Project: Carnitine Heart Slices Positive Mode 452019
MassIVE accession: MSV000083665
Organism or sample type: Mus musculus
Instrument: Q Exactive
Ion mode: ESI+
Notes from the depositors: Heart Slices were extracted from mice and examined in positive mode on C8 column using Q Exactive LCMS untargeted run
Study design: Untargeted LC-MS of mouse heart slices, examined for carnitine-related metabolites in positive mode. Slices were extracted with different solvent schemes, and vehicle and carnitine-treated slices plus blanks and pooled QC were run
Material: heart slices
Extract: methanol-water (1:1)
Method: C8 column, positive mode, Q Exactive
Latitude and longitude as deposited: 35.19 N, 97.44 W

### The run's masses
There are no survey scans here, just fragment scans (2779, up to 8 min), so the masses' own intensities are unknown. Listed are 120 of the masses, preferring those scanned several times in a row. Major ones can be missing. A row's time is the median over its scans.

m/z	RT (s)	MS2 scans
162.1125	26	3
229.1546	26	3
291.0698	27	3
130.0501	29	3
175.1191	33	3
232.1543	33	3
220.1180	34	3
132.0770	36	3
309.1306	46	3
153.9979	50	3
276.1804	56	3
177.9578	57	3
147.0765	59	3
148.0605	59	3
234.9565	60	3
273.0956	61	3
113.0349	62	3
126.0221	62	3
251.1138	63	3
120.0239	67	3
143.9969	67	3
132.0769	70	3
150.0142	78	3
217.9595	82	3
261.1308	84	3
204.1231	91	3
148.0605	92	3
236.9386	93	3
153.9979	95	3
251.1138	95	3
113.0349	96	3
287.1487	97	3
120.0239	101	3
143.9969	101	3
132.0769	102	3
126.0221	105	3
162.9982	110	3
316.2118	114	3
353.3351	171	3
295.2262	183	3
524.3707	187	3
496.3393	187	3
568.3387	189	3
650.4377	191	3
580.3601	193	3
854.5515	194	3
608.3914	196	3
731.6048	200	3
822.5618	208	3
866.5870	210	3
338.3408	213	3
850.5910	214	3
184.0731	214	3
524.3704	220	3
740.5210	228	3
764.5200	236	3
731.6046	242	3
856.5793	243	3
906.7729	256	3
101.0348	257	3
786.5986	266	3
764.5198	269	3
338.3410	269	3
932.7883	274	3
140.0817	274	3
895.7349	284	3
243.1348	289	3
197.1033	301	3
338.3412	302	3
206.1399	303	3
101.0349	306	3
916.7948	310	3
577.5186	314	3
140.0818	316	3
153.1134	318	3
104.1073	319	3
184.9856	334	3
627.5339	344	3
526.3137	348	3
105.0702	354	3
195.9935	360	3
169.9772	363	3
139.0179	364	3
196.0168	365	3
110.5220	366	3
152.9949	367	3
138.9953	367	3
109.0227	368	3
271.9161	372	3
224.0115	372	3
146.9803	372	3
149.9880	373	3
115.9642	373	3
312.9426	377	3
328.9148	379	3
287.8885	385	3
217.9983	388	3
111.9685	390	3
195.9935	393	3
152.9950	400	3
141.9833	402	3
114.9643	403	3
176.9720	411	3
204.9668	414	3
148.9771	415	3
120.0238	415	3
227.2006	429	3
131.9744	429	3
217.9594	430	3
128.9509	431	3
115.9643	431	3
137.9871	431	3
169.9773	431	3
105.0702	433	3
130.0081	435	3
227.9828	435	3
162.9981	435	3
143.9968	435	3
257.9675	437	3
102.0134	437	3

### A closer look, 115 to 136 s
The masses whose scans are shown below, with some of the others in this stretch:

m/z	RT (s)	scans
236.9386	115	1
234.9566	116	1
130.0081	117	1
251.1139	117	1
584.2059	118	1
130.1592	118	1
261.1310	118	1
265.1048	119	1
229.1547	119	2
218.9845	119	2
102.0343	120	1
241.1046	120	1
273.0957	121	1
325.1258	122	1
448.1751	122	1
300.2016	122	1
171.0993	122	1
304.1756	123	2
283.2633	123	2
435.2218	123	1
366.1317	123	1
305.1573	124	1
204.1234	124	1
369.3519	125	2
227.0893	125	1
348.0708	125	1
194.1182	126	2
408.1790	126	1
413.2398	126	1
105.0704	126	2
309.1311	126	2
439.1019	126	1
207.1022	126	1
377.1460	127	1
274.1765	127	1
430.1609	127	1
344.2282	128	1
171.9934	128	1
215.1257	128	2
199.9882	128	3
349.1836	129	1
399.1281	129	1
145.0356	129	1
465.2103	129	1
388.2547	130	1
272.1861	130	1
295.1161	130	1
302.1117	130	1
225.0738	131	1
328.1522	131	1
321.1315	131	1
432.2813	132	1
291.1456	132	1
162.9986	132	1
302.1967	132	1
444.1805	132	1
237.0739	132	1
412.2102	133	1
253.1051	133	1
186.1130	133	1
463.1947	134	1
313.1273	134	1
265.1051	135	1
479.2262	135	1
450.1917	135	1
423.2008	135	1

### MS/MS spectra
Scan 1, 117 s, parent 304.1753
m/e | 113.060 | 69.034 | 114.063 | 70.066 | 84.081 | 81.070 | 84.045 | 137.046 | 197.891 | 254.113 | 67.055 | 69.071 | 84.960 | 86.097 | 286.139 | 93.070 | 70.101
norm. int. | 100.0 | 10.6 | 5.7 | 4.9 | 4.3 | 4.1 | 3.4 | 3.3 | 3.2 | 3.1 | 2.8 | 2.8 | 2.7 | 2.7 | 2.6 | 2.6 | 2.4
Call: Likely C=C(C)C(=O)OCCOCCOCCOC(=O)C(=C)C (C14H22O6, [M+NH4]+). Confidence 0.70.
Ranked candidates for C14H22O6 [M+NH4]+:
  C=C(C)C(=O)OCCOCCOCCOC(=O)C(=C)C: 0.70
  other: 0.30
Peak formulas, by exact mass:
  69.034: C4H5O+
  81.070: C6H9+
  113.060: C6H9O2+

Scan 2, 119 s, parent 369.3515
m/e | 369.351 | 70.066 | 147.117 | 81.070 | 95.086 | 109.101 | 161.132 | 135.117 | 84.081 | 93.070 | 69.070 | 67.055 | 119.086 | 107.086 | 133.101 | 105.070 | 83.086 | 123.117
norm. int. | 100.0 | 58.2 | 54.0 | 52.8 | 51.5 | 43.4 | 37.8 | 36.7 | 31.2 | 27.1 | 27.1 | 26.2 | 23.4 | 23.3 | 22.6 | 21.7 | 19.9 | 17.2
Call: Fragments with one fitting formula: 161.132 C12H17+, 147.117 C11H15+, 135.117 C10H15+, 133.101 C10H13+, 123.117 C9H15+, 119.086 C9H11+, 109.101 C8H13+, 107.086 C8H11+, 105.070 C8H9+, 95.086 C7H11+, 93.070 C7H9+, 84.081 C5H10N+, 83.086 C6H11+, 81.070 C6H9+, 70.066 C4H8N+, 69.070 C5H9+, 67.055 C5H7+. Commonly read as 84.081 (lysine or pipecolate immonium), 70.066 (proline immonium), though other structures fit. No confident formula. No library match.

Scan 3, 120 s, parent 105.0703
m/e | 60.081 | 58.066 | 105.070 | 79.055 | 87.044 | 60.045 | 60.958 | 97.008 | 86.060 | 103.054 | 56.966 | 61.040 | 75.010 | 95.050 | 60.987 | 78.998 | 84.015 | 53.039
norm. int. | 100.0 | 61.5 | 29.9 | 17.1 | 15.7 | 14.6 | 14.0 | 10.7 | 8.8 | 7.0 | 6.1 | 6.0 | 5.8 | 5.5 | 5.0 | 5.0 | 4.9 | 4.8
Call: Tentative composition C8H9+. May be an in-source fragment.

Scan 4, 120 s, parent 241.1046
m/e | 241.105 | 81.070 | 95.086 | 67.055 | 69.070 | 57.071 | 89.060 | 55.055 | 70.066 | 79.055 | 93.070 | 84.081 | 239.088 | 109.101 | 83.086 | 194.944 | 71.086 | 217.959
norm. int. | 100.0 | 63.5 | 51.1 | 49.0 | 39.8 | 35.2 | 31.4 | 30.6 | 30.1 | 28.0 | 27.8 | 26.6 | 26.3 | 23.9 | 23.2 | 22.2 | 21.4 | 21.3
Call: Fragments with one fitting formula: 109.101 C8H13+, 95.086 C7H11+, 89.060 C4H9O2+, 84.081 C5H10N+, 83.086 C6H11+, 81.070 C6H9+, 79.055 C6H7+, 71.086 C5H11+, 70.066 C4H8N+, 69.070 C5H9+, 67.055 C5H7+, 57.071 C4H9+, 55.055 C4H7+. Commonly read as 89.060 (polyethylene glycol unit), 84.081 (lysine or pipecolate immonium), 70.066 (proline immonium), though other structures fit. No confident formula. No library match.

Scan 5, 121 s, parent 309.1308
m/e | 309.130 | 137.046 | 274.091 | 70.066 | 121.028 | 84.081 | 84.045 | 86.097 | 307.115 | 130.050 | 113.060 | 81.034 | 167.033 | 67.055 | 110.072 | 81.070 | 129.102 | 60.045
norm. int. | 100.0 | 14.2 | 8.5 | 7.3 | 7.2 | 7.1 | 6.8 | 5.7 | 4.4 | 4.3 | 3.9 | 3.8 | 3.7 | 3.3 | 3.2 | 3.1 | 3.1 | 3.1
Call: Appears at about the same time as scan 1, and the two masses fit one molecule, C14H22O6, as [M+NH4]+ there and [M+Na]+ here. From this scan alone: Fragments with one fitting formula: 130.050 C5H8NO3+, 110.072 C5H8N3+, 86.097 C5H12N+, 84.081 C5H10N+, 84.045 C4H6NO+, 81.070 C6H9+, 81.034 C5H5O+, 70.066 C4H8N+, 67.055 C5H7+, 60.045 C2H6NO+. Commonly read as 110.072 (histidine immonium), 86.097 (leucine or isoleucine immonium), 84.081 (lysine or pipecolate immonium), though other structures fit. No confident formula. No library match.

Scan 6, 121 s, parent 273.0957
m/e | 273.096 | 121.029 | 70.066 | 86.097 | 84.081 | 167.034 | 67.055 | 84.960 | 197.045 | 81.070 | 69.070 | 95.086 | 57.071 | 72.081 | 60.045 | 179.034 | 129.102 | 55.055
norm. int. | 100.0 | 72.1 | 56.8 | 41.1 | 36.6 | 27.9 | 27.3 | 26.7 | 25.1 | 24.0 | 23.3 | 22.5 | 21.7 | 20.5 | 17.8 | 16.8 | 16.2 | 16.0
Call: Fragments with one fitting formula: 95.086 C7H11+, 86.097 C5H12N+, 84.081 C5H10N+, 81.070 C6H9+, 72.081 C4H10N+, 70.066 C4H8N+, 69.070 C5H9+, 67.055 C5H7+, 60.045 C2H6NO+, 57.071 C4H9+, 55.055 C4H7+. Commonly read as 86.097 (leucine or isoleucine immonium), 84.081 (lysine or pipecolate immonium), 70.066 (proline immonium), though other structures fit. No confident formula. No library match.

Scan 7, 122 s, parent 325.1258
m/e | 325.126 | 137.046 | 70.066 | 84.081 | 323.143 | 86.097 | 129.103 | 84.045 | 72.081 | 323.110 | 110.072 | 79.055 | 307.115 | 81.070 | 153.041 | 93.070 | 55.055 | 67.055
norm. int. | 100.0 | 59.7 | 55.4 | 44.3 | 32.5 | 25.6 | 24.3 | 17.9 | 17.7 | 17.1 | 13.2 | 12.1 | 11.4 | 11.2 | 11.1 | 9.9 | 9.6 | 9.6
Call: Fragments with one fitting formula: 110.072 C5H8N3+, 93.070 C7H9+, 86.097 C5H12N+, 84.081 C5H10N+, 84.045 C4H6NO+, 81.070 C6H9+, 79.055 C6H7+, 72.081 C4H10N+, 70.066 C4H8N+, 67.055 C5H7+, 55.055 C4H7+. Commonly read as 110.072 (histidine immonium), 84.081 (lysine or pipecolate immonium), 84.045 (glutamate or glutamine fragment), though other structures fit. Ranked ion formulas (unconfirmed): C12H17N6O5+ 0.14. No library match.

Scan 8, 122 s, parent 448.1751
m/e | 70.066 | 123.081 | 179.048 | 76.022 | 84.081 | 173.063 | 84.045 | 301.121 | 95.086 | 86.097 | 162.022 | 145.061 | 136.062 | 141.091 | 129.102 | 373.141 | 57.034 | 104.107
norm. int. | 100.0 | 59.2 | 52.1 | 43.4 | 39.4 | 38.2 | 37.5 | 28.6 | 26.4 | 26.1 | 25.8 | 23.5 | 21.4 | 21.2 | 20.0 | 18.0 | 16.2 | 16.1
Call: Tentative composition C18H30N3O8S+. Confidence 0.53.
Peak formulas, by exact mass:
  57.034: C3H5O+
  70.066: C4H8N+
  76.022: C2H6NS+
  84.045: C4H6NO+
  84.081: C5H10N+
  86.097: C5H12N+
  95.086: C7H11+
  104.107: C5H14NO+
  123.081: C8H11O+
  129.102: C6H13N2O+
  136.062: C4H10NO4+
  141.091: C8H13O2+
  145.061: C5H9N2O3+
  162.022: C5H8NO3S+
  173.063: C8H13O2S+

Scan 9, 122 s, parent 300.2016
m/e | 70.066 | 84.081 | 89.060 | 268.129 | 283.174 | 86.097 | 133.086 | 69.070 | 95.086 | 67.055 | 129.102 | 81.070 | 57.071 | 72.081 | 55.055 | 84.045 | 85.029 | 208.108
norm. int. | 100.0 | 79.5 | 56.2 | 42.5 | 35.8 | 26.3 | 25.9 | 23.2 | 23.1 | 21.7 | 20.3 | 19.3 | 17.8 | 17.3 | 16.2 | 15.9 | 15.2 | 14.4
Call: Tentative composition C12H30NO7+. A better scan would help confirm this. Confidence 0.80.
Peak formulas, by exact mass:
  55.055: C4H7+
  57.071: C4H9+
  67.055: C5H7+
  69.070: C5H9+
  81.070: C6H9+
  85.029: C4H5O2+
  89.060: C4H9O2+
  95.086: C7H11+
  133.086: C6H13O3+
  283.174: C12H27O7+ (NH3 lost)

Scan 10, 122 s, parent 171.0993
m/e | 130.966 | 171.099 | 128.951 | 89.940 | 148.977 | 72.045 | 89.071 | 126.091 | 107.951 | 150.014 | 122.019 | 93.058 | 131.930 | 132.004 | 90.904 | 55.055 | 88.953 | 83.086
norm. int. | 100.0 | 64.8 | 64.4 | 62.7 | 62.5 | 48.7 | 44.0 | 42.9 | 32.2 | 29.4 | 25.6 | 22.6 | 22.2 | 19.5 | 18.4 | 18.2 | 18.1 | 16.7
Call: Tentative composition C12H12N+. What was isolated is the M+1 isotope of that ion.

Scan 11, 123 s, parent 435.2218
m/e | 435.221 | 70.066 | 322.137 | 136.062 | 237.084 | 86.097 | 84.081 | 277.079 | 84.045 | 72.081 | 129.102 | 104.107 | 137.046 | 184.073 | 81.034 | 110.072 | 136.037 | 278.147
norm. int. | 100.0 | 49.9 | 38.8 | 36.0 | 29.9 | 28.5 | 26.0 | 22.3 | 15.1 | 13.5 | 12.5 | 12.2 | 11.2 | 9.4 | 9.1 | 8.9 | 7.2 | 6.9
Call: Fragments with one fitting formula: 110.072 C5H8N3+, 104.107 C5H14NO+, 86.097 C5H12N+, 84.081 C5H10N+, 84.045 C4H6NO+, 81.034 C5H5O+, 72.081 C4H10N+, 70.066 C4H8N+. Commonly read as 110.072 (histidine immonium), 104.107 (choline), 84.081 (lysine or pipecolate immonium), though other structures fit. No confident formula. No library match.

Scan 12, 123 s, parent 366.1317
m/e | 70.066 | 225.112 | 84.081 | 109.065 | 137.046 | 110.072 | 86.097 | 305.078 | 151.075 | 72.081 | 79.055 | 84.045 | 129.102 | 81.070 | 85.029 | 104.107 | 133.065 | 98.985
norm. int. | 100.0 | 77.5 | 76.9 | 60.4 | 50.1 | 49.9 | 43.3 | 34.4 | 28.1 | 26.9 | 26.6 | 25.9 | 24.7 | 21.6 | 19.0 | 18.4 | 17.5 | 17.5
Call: Fragments with one fitting formula: 110.072 C5H8N3+, 109.065 C7H9O+, 104.107 C5H14NO+, 86.097 C5H12N+, 85.029 C4H5O2+, 84.081 C5H10N+, 84.045 C4H6NO+, 81.070 C6H9+, 79.055 C6H7+, 72.081 C4H10N+, 70.066 C4H8N+. Commonly read as 110.072 (histidine immonium), 104.107 (choline), 84.081 (lysine or pipecolate immonium), though other structures fit. No confident formula. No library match.

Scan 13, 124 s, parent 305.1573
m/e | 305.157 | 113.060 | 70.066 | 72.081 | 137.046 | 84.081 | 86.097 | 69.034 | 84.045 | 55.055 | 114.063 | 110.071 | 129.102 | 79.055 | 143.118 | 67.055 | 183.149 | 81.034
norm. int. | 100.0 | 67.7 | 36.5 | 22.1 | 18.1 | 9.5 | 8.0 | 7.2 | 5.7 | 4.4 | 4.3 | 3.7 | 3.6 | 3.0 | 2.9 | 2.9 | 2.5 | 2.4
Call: Fragments with one fitting formula: 110.071 C5H8N3+, 86.097 C5H12N+, 84.081 C5H10N+, 84.045 C4H6NO+, 72.081 C4H10N+, 70.066 C4H8N+, 69.034 C4H5O+, 55.055 C4H7+. Commonly read as 70.066 (proline immonium), though other structures fit. No confident formula. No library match.

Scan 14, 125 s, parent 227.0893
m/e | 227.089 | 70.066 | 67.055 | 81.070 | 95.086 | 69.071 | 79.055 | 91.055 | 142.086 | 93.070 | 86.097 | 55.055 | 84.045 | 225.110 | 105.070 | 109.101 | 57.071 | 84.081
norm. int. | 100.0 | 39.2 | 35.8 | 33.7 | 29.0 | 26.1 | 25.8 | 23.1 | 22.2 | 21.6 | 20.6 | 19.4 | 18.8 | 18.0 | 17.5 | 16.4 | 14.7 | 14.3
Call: Fragments with one fitting formula: 95.086 C7H11+, 91.055 C7H7+, 84.081 C5H10N+, 84.045 C4H6NO+, 81.070 C6H9+, 70.066 C4H8N+, 69.071 C5H9+, 67.055 C5H7+, 57.071 C4H9+, 55.055 C4H7+. Commonly read as 91.055 (benzyl or tropylium), 84.081 (lysine or pipecolate immonium), 84.045 (glutamate or glutamine fragment), though other structures fit. No confident formula. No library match.

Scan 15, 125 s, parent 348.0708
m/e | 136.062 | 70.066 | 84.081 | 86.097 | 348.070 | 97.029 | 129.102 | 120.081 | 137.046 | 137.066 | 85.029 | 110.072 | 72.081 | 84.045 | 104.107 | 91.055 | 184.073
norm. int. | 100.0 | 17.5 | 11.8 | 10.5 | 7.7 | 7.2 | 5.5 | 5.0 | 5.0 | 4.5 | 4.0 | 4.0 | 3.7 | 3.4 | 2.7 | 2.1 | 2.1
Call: Likely adenosine 5'-monophosphate, Nc1ncnc2c1ncn2C1OC(COP(=O)(O)O)C(O)C1O (C10H14N5O7P, [M+H]+). Confidence 0.77.
Ranked candidates for C10H14N5O7P [M+H]+:
  adenosine 5'-monophosphate, Nc1ncnc2c1ncn2C1OC(COP(=O)(O)O)C(O)C1O: 0.77
  2'-Adenylic acid, Nc1ncnc2c1ncn2C1OC(CO)C(O)C1OP(=O)(O)O: 0.03
  other: 0.20
Peak formulas, by exact mass:
  70.066: C4H8N+
  84.081: C5H10N+
  85.029: C4H5O2+
  86.097: C5H12N+
  97.029: C5H5O2+
  110.072: C5H8N3+
  120.081: C8H10N+
  129.102: C6H13N2O+
  137.046: C5H5N4O+
  348.070: C10H15N5O7P+ (precursor)

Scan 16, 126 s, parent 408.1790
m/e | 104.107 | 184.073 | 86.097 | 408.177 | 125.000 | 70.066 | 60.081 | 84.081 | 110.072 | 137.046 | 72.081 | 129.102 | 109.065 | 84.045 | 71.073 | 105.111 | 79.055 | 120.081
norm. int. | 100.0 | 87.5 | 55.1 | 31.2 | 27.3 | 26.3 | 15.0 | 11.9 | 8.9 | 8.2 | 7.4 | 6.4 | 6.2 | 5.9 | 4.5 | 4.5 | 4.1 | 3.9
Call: Ranked ion formulas (unconfirmed): C17H23FN7O4+ 0.89. If right, neutral C17H22FN7O4, [M+H]+. Assuming C17H23FN7O4+: peaks explained: 137.046 C5H5N4O+, 129.102 C6H13N2O+, 110.072 C5H8N3+, 109.065 C7H9O+, 104.107 C5H14NO+, 86.097 C5H12N+, 84.081 C5H10N+, 84.045 C4H6NO+, 72.081 C4H10N+, 70.066 C4H8N+, 60.081 C3H10N+. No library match.

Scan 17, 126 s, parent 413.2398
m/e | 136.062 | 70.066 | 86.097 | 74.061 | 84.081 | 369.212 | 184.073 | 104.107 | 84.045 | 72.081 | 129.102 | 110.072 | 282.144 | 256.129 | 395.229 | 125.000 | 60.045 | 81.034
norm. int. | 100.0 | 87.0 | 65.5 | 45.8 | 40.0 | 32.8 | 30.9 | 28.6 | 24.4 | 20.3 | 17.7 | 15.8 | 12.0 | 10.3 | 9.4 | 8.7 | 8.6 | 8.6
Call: Fragments with one fitting formula: 104.107 C5H14NO+, 86.097 C5H12N+, 84.081 C5H10N+, 84.045 C4H6NO+, 81.034 C5H5O+, 74.061 C3H8NO+, 72.081 C4H10N+, 70.066 C4H8N+, 60.045 C2H6NO+. Commonly read as 104.107 (choline), 84.081 (lysine or pipecolate immonium), 84.045 (glutamate or glutamine fragment), though other structures fit. No confident formula. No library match.

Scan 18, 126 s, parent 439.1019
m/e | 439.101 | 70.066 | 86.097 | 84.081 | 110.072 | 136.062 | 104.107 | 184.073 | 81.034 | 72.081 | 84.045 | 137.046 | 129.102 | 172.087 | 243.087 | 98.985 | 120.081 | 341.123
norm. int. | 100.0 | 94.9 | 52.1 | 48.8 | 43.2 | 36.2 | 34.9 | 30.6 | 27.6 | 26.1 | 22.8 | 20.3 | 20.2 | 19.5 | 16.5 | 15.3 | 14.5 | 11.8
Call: Tentative composition C17H20N4O8P+. Confidence 0.62.
Ranked candidates for C17H19N4O8P [M+H]+:
  Cc1cc2nc3c(O)nc(=O)nc-3n(CC(O)C(O)C3COP(=O)(O)O3)c2cc1C: 0.48
  other: 0.52
Peak formulas, by exact mass:
  70.066: C4H8N+
  72.081: C4H10N+
  81.034: C5H5O+
  84.045: C4H6NO+
  84.081: C5H10N+
  86.097: C5H12N+
  98.985: H4O4P+
  104.107: C5H14NO+
  110.072: C5H8N3+
  120.081: C8H10N+
  129.102: C6H13N2O+
  172.087: C10H10N3+
  439.101: C17H20N4O8P+ (precursor)

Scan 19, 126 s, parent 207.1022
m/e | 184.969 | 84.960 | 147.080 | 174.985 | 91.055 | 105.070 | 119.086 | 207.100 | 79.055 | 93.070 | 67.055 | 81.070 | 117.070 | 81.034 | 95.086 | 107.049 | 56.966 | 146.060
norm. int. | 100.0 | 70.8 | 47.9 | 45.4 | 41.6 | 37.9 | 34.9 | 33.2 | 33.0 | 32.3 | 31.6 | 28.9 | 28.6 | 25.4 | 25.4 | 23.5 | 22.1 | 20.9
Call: Tentative composition C12H15O3+. A better scan would help confirm this. Confidence 0.65.
Peak formulas, by exact mass:
  67.055: C5H7+
  79.055: C6H7+
  81.034: C5H5O+
  81.070: C6H9+
  91.055: C7H7+
  93.070: C7H9+
  95.086: C7H11+
  105.070: C8H9+
  107.049: C7H7O+
  117.070: C9H9+ (C3H6O3 lost)
  119.086: C9H11+ (C3H4O3 lost)
  147.080: C10H11O+ (C2H4O2 lost)
  207.100: C12H15O3+ (precursor)

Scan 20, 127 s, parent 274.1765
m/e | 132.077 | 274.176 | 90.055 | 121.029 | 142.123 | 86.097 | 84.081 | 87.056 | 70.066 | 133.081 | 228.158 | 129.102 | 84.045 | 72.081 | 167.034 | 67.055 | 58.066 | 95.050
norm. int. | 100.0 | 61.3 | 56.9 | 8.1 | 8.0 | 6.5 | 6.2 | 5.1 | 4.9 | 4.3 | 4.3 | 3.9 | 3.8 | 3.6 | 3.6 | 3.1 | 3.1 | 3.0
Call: Ranked ion formulas (unconfirmed): C12H24N3O4+ 0.78. If right, neutral C12H23N3O4, [M+H]+. Assuming C12H24N3O4+: assigned product ions: 142.123 C8H16NO+, 132.077 C4H10N3O2+, 121.029 C7H5O2+, 90.055 C3H8NO2+, 87.056 C3H7N2O+, 86.097 C5H12N+, 84.081 C5H10N+, 70.066 C4H8N+. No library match.

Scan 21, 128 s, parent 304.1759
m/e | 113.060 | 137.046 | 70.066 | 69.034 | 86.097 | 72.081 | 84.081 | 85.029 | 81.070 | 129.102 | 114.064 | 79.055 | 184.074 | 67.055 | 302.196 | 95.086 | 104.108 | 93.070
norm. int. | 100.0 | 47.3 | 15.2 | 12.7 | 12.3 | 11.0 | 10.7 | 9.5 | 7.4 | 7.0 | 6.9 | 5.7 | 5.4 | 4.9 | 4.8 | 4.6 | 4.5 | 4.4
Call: Tentative composition C14H26NO6+. Confidence 0.53.
Ranked candidates for C14H22O6 [M+NH4]+:
  C=C(C)C(=O)OCCOCCOCCOC(=O)C(=C)C: 0.39
  other: 0.61
Peak formulas, by exact mass:
  67.055: C5H7+
  69.034: C4H5O+
  79.055: C6H7+
  81.070: C6H9+
  85.029: C4H5O2+
  93.070: C7H9+
  95.086: C7H11+
  113.060: C6H9O2+
  137.046: C4H9O5+

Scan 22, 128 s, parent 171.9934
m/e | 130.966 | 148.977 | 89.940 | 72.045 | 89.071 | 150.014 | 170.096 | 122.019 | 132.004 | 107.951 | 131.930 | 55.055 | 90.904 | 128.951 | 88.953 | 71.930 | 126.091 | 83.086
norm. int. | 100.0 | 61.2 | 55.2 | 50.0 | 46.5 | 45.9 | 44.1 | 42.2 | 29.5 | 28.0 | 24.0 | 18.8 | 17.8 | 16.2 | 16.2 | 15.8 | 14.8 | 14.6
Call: Likely inorganic or metal-containing ion. A better scan would help confirm this. Confidence 0.78.

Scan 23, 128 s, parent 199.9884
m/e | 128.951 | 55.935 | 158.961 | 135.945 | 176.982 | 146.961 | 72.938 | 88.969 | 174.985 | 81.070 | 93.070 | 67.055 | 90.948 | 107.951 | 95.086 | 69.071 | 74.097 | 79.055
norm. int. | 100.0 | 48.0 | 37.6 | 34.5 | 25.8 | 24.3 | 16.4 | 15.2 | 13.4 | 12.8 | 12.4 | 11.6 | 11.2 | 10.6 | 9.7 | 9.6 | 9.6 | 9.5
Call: Likely inorganic or metal-containing ion. Confidence 0.80.

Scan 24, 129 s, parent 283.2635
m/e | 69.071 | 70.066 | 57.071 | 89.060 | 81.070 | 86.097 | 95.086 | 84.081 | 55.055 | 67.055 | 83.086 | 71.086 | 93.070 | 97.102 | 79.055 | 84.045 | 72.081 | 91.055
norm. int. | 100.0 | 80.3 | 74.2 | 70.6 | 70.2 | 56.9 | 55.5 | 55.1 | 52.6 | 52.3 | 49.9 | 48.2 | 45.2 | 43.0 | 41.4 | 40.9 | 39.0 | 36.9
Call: Fragments with one fitting formula: 97.102 C7H13+, 95.086 C7H11+, 89.060 C4H9O2+, 83.086 C6H11+, 81.070 C6H9+, 79.055 C6H7+, 72.081 C4H10N+, 71.086 C5H11+, 70.066 C4H8N+, 69.071 C5H9+, 67.055 C5H7+, 57.071 C4H9+, 55.055 C4H7+. Commonly read as 89.060 (polyethylene glycol unit), 70.066 (proline immonium), though other structures fit. No confident formula. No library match.

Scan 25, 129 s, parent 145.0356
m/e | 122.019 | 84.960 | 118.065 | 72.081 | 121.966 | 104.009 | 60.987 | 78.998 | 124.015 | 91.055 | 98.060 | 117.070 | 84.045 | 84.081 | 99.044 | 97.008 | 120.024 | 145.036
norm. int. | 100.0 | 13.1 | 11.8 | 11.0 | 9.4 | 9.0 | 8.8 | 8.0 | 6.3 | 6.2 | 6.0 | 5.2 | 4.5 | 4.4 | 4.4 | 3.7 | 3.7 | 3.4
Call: No confident formula. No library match.

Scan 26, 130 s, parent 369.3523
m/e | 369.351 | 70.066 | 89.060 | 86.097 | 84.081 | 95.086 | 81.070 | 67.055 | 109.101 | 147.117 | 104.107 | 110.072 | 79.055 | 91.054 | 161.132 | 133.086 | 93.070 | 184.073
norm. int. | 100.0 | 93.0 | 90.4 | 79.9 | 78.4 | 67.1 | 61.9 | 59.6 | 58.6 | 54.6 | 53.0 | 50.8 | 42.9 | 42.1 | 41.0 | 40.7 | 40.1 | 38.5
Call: Fragments with one fitting formula: 161.132 C12H17+, 147.117 C11H15+, 110.072 C5H8N3+, 109.101 C8H13+, 104.107 C5H14NO+, 95.086 C7H11+, 93.070 C7H9+, 91.054 C7H7+, 89.060 C4H9O2+, 86.097 C5H12N+, 84.081 C5H10N+, 81.070 C6H9+, 79.055 C6H7+, 70.066 C4H8N+, 67.055 C5H7+. Commonly read as 110.072 (histidine immonium), 104.107 (choline), 91.054 (benzyl or tropylium), though other structures fit. No confident formula. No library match.

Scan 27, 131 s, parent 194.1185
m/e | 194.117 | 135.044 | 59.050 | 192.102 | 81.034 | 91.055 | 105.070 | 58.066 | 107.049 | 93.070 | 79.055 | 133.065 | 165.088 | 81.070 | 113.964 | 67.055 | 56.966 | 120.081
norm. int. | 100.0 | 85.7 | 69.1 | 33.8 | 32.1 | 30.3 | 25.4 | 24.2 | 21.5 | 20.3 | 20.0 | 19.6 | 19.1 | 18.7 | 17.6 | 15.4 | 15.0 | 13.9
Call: Tentative composition C11H16NO2+. A better scan would help confirm this. Confidence 0.83.
Peak formulas, by exact mass:
  58.066: C3H8N+
  59.050: C3H7O+
  67.055: C5H7+
  79.055: C6H7+
  81.034: C5H5O+
  81.070: C6H9+
  91.055: C7H7+
  93.070: C7H9+
  105.070: C8H9+ (C3H7NO2 lost)
  107.049: C7H7O+ (C4H9NO lost)
  120.081: C8H10N+ (C3H6O2 lost)
  133.065: C9H9O+ (C2H7NO lost)
  135.044: C8H7O2+ (C3H9N lost)
  194.117: C11H16NO2+ (precursor)

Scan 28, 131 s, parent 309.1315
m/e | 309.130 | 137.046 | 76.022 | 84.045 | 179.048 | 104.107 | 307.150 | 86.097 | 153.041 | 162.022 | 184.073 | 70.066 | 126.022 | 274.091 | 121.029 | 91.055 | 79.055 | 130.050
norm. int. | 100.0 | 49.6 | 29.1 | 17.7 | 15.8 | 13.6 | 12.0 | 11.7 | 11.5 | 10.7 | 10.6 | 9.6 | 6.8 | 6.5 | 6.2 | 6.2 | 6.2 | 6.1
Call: This mass peaks at the same time as that of scan 1, and together they fit one molecule, C14H22O6, as [M+NH4]+ there and [M+Na]+ here. Without that clue: Fragments with one fitting formula: 130.050 C5H8NO3+, 104.107 C5H14NO+, 91.055 C7H7+, 86.097 C5H12N+, 84.045 C4H6NO+, 79.055 C6H7+, 70.066 C4H8N+. Commonly read as 104.107 (choline), 84.045 (glutamate or glutamine fragment), 70.066 (proline immonium), though other structures fit. No confident formula. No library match.

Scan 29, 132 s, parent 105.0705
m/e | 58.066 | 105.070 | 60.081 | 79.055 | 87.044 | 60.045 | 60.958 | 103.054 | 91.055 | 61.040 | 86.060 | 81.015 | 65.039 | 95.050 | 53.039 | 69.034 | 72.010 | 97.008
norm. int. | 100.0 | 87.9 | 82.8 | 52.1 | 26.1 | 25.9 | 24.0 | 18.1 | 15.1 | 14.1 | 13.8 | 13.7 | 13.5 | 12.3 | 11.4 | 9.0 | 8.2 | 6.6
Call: Fragments with one fitting formula: 103.054 C8H7+, 91.055 C7H7+, 79.055 C6H7+, 65.039 C5H5+, 53.039 C4H5+. Commonly read as 91.055 (benzyl or tropylium), though other structures fit. No confident formula. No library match.

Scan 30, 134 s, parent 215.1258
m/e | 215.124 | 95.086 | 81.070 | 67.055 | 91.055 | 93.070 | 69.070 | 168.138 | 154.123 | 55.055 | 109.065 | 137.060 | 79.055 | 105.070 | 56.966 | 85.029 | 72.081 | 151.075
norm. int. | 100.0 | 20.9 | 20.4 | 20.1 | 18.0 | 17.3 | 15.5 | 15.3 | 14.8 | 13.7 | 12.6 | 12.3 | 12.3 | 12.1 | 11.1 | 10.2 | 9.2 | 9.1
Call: Fragments with one fitting formula: 72.081 C4H10N+. No confident formula. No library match.

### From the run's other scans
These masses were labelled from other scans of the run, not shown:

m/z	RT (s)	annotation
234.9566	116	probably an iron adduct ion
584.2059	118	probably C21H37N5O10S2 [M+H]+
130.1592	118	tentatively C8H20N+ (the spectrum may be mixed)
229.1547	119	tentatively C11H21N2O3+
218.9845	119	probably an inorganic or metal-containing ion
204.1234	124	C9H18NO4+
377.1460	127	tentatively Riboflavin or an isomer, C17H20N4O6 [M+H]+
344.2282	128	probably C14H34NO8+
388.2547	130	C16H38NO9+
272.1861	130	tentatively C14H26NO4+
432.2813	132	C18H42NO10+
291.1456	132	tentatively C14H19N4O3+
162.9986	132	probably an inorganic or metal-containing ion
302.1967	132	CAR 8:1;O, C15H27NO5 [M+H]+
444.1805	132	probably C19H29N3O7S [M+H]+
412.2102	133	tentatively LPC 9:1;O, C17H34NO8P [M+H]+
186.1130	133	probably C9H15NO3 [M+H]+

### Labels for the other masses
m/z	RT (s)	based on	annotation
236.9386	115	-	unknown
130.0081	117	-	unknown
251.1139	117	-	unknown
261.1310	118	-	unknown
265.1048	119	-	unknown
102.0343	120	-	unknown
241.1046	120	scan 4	unknown
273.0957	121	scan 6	unknown
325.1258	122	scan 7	unknown
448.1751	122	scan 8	tentatively C18H30N3O8S+
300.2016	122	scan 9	tentatively C12H30NO7+
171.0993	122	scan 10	perhaps an isotope peak of C12H12N+
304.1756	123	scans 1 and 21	likely C=C(C)C(=O)OCCOCCOCCOC(=O)C(=C)C, C14H22O6 [M+NH4]+, usually a lab contaminant
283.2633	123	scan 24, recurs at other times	unknown (perhaps background, or a peak's tail)
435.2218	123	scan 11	unknown
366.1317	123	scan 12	unknown
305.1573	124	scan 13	unknown
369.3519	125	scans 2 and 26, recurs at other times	unknown (perhaps background, or a peak's tail)
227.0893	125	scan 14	unknown
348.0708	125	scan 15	likely adenosine 5'-monophosphate, C10H14N5O7P [M+H]+
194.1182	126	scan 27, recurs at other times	tentatively C11H16NO2+ (perhaps background, or a peak's tail)
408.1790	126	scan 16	unknown
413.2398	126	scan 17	unknown
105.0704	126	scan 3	tentatively C8H9+
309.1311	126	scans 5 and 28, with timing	probably [M+Na]+ of the molecule that gives 304.1756 (likely C=C(C)C(=O)OCCOCCOCCOC(=O)C(=C)C), usually a lab contaminant
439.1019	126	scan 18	tentatively C17H20N4O8P+
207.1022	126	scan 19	tentatively C12H15O3+
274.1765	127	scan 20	unknown
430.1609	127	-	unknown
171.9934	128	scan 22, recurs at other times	probably an inorganic or metal-containing ion (perhaps background, or a peak's tail)
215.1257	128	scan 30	unknown
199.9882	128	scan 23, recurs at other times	probably an inorganic or metal-containing ion (perhaps background, or a peak's tail)
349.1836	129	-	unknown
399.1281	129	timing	probably [M+Na]+ of the molecule that gives 377.1460 (tentatively Riboflavin or an isomer)
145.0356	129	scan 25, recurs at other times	unknown (perhaps background, or a peak's tail)
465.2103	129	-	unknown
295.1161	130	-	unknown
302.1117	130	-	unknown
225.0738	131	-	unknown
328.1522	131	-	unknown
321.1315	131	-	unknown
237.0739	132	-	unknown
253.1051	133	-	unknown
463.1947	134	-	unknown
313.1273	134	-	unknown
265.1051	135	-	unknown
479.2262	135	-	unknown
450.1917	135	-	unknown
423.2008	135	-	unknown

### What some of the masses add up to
- At 123 s, 2 masses probably come from one molecule, likely C=C(C)C(=O)OCCOCCOCCOC(=O)C(=C)C (C14H22O6), usually a lab contaminant: 304.1756 [M+NH4]+ and 309.1311 [M+Na]+.
- At 127 s, 2 masses probably come from one molecule, tentatively Riboflavin or an isomer (C17H20N4O6): 377.1460 [M+H]+ and 399.1281 [M+Na]+.